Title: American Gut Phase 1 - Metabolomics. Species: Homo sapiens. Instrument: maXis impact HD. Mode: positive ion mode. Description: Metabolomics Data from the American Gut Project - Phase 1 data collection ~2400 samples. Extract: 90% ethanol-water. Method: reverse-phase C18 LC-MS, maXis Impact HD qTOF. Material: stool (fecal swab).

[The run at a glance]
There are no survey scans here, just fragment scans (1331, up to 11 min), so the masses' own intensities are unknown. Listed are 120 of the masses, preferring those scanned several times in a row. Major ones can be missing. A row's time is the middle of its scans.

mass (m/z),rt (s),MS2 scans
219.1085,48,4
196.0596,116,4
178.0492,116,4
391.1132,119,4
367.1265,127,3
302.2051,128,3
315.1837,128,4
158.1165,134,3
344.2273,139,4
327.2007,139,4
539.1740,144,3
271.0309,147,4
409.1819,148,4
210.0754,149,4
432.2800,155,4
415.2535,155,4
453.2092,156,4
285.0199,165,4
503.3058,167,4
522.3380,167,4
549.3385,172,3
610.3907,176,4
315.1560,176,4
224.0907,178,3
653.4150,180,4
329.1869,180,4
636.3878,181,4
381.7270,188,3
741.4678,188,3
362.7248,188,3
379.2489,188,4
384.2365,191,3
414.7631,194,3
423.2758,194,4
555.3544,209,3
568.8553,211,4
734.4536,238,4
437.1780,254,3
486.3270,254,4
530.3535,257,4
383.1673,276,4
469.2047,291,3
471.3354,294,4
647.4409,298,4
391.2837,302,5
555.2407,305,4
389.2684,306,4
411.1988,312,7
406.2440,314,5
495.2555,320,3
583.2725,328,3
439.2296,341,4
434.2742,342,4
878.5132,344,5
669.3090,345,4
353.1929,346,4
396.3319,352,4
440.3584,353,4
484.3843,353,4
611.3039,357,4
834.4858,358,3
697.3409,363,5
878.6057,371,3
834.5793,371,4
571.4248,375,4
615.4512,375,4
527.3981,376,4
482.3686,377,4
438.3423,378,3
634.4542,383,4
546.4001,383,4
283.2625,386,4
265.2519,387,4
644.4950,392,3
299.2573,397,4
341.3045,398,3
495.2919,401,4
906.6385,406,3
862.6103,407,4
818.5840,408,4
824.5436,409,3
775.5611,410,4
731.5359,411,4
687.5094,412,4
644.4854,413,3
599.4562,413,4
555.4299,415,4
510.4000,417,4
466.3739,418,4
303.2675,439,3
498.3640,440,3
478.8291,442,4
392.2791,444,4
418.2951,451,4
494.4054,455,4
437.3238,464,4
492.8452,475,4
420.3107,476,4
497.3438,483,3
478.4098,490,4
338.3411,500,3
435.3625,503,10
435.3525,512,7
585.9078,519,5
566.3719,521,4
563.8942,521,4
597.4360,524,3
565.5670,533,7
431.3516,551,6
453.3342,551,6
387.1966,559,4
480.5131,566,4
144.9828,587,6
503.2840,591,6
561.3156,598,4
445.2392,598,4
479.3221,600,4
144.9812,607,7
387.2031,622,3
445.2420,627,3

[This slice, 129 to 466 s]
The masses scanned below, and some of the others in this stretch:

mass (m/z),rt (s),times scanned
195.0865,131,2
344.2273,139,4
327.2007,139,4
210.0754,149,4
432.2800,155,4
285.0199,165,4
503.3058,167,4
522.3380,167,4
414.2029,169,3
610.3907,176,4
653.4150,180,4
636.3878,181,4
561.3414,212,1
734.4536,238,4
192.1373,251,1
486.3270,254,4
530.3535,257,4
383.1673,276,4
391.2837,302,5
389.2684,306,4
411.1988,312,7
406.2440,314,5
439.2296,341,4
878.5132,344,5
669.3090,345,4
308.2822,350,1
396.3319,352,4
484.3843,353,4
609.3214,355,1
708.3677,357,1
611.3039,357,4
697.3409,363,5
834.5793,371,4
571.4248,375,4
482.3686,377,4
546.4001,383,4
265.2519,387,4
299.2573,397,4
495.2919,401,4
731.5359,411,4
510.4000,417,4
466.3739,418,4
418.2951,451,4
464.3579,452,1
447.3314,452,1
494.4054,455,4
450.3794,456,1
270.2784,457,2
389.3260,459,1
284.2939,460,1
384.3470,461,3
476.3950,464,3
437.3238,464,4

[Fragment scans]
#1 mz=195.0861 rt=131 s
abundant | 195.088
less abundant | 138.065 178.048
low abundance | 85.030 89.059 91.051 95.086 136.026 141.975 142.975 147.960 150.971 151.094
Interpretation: Low-mass fragments fit 95.086 C7H11+, 89.059 C4H9O2+. Commonly read as 89.059 (polyethylene glycol unit), though other structures fit. No formula scored well. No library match.

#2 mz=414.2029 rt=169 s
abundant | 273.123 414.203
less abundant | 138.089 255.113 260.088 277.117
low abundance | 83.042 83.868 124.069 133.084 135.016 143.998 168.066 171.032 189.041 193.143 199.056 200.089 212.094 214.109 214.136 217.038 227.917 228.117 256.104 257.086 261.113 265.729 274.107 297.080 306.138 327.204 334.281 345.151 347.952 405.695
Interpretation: Tentative composition C22H28N3O5+.
Fragment ions: 168.066 C8H10NO3+; 193.143 C9H21O4+; 255.113 C15H15N2O2+; 256.104 C11H16N2O5+•; 261.113 C15H17O4+; 273.123 C15H17N2O3+; 274.107 C15H16NO4+; 277.117 C14H17N2O4+; 414.203 C22H28N3O5+ (precursor)

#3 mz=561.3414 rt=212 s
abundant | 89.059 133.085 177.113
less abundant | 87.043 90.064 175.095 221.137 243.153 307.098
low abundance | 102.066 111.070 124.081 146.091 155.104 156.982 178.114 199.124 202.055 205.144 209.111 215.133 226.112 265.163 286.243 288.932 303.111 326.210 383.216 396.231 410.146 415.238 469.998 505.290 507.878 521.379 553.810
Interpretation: Low-mass fragments fit 89.059 C4H9O2+, 87.043 C4H7O2+. Commonly read as 89.059 (polyethylene glycol unit), though other structures fit. No formula scored well. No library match.

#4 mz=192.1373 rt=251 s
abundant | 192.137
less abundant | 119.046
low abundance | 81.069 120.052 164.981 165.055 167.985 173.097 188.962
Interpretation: The ion is C12H18NO+. A better scan would help confirm this.

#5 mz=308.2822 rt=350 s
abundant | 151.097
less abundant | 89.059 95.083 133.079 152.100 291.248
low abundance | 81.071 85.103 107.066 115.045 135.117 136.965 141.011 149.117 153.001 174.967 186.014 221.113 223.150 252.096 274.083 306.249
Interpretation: Low-mass fragments fit 89.059 C4H9O2+, 81.071 C6H9+. Commonly read as 89.059 (polyethylene glycol unit), though other structures fit. No formula scored well. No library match.

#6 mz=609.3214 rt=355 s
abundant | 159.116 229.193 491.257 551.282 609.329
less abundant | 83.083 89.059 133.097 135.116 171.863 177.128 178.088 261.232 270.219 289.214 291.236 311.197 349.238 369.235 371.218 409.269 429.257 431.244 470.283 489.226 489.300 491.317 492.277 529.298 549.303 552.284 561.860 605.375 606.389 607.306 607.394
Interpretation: Neutral losses: C6H12O6 to 429.257. Low-mass fragments fit 135.116 C10H15+, 89.059 C4H9O2+. Commonly read as 89.059 (polyethylene glycol unit), though other structures fit. No formula scored well. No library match.

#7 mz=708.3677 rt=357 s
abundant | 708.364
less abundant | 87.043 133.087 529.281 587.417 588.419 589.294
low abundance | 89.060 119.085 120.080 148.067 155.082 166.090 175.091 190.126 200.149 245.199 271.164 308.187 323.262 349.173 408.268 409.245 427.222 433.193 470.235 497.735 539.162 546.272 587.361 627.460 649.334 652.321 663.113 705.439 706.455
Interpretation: Low-mass fragments fit 120.080 C8H10N+, 119.085 C9H11+, 89.060 C4H9O2+, 87.043 C4H7O2+. Commonly read as 120.080 (phenylalanine immonium), 89.060 (polyethylene glycol unit), though other structures fit. No formula scored well. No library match.

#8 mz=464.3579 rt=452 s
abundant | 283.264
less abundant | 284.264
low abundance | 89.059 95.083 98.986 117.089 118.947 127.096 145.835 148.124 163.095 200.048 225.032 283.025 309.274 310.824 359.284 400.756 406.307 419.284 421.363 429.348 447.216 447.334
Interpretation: Tentative composition C24H50NO7+.
Fragment ions: 163.095 C7H15O4+; 283.264 C18H35O2+
Structure candidates for C24H46O7 [M+NH4]+, most likely first: 0.12 CCCCCCCCCCCCCCCC(=O)OCCOCC(O)C1OCC(O)C1O; 0.08 CCCCCCC(O)CCCCCCCCCCC(=O)OC(CO)C1OCC(O)C1O; 0.05 2-[2-[2-(2-hexadecanoyloxyethoxy)ethoxy]ethoxy]acetic acid, CCCCCCCCCCCCCCCC(=O)OCCOCCOCCOCC(=O)O; 0.75 something else

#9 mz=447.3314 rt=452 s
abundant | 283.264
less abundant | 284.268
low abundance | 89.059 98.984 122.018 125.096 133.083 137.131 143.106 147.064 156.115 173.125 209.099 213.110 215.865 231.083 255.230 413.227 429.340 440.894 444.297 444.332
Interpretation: Likely formula C24H46O7 ([M+H]+, ion C24H47O7+).
Fragment ions: 125.096 C8H13O+; 137.131 C10H17+; 143.106 C8H15O2+; 255.230 C16H31O2+; 283.264 C18H35O2+
Structure candidates for C24H46O7 [M+H]+, most likely first: 0.14 2-[2-[2-(2-hexadecanoyloxyethoxy)ethoxy]ethoxy]acetic acid, CCCCCCCCCCCCCCCC(=O)OCCOCCOCCOCC(=O)O; 0.04 CCCCCCCCCC(=O)OCCCCCCCC(=O)OCCOCCOCCO; 0.82 something else

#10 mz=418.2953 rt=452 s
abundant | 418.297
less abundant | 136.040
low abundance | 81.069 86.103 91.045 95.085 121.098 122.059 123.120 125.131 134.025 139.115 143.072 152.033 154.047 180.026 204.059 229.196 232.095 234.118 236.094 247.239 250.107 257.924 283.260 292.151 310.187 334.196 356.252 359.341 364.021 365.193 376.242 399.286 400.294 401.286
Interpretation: The ion is C25H40NO4+.

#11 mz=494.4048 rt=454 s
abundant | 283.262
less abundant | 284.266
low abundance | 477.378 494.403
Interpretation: The ion is C26H56NO7+. Some main peaks are unassigned, so the spectrum may be mixed.

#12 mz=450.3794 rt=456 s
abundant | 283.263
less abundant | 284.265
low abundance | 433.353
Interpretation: The ion is C24H52NO6+. Some main peaks are unassigned, so the spectrum may be mixed.

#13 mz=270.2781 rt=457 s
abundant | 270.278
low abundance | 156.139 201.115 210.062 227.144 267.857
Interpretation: Tentative composition C17H36NO+. A better scan would help confirm this.

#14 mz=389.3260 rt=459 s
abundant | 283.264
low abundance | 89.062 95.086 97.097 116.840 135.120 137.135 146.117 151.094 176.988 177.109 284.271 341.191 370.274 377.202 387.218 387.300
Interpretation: Likely formula C22H44O5 ([M+H]+, ion C22H45O5+).

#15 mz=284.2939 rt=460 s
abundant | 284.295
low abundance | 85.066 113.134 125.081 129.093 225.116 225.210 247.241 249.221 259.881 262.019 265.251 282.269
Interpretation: Tentative composition C18H38NO+.

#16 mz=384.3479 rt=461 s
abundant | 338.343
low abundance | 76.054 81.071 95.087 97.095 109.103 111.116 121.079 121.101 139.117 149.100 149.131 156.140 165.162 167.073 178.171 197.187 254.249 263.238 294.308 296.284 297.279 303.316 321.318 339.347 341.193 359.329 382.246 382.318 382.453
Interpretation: Tentative composition C23H46NO3+.

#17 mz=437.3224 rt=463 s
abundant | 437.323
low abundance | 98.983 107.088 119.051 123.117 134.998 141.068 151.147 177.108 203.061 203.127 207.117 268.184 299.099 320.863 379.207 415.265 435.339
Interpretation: Tentative composition C24H46NaO5+. This ion alone may not settle the call.

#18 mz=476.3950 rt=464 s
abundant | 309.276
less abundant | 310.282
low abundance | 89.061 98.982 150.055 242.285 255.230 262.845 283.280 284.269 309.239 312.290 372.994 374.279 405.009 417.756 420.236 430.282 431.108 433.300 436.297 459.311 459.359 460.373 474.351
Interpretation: Tentative composition C26H54NO6+. Some main peaks are unassigned, so the spectrum may be mixed.

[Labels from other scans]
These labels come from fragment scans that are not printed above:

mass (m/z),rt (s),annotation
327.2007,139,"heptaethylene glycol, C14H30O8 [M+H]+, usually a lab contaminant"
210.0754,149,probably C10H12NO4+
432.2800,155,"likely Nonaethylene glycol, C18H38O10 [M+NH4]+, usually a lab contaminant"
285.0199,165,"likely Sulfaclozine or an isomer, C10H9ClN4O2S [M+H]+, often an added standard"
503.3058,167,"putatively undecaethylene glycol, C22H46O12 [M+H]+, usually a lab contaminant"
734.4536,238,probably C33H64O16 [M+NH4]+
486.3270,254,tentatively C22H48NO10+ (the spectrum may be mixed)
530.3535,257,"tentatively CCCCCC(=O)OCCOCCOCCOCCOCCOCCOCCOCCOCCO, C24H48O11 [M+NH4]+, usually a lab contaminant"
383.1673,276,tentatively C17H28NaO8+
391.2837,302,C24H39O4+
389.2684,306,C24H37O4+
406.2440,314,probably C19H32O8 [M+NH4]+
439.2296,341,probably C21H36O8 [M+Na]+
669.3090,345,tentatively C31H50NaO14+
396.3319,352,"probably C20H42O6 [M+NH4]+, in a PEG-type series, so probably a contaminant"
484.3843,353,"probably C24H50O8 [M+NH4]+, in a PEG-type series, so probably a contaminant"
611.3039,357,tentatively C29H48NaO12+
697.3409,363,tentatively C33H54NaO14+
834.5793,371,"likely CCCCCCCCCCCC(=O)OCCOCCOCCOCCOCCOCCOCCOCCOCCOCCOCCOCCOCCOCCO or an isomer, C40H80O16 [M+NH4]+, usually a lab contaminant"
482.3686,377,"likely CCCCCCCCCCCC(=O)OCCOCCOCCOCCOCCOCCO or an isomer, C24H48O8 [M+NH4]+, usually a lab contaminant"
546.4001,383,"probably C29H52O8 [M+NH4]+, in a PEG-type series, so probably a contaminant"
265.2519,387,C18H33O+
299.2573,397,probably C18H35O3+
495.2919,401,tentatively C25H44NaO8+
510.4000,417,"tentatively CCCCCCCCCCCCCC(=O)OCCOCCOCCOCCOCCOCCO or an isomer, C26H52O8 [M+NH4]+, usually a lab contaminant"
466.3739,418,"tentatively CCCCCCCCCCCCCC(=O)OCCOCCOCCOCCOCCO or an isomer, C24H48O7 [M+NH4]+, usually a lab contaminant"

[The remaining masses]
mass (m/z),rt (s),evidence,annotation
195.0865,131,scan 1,not assigned
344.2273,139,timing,"probably [M+NH4]+ of the molecule that gives 327.2007 (heptaethylene glycol), usually a lab contaminant"
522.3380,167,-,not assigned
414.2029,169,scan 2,tentatively C22H28N3O5+
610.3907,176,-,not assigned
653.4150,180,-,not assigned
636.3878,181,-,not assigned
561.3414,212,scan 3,not assigned
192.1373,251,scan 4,probably C12H18NO+
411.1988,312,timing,probably [M+Na]+ of the molecule that gives 406.2440 (C19H32O8)
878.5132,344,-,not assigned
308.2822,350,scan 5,not assigned
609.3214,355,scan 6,not assigned
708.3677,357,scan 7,not assigned
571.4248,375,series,"likely a PEG-type polymer or detergent, one of a series 44.026 Da apart in neutral mass"
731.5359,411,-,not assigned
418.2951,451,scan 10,probably C25H40NO4+
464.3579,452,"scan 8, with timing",probably [M+NH4]+ of the molecule that gives 447.3314 (C24H46O7)
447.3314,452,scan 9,probably C24H46O7 [M+H]+
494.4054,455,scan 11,probably C26H56NO7+ (the spectrum may be mixed)
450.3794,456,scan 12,probably C24H52NO6+ (the spectrum may be mixed)
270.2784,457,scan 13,tentatively C17H36NO+
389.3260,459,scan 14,probably C22H44O5 [M+H]+
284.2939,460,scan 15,tentatively C18H38NO+
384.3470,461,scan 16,tentatively C23H46NO3+
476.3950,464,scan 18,tentatively C26H54NO6+ (the spectrum may be mixed)
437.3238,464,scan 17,tentatively C24H46NaO5+

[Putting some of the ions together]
- At 139 s, 2 masses probably come from one molecule, heptaethylene glycol (C14H30O8), usually a lab contaminant: 327.2007 [M+H]+ and 344.2273 [M+NH4]+.
- At 314 s, 2 masses probably come from one molecule, C19H32O8: 406.2440 [M+NH4]+ and 411.1988 [M+Na]+.
- At 452 s, 2 masses probably come from one molecule, C24H46O7: 447.3314 [M+H]+ and 464.3579 [M+NH4]+.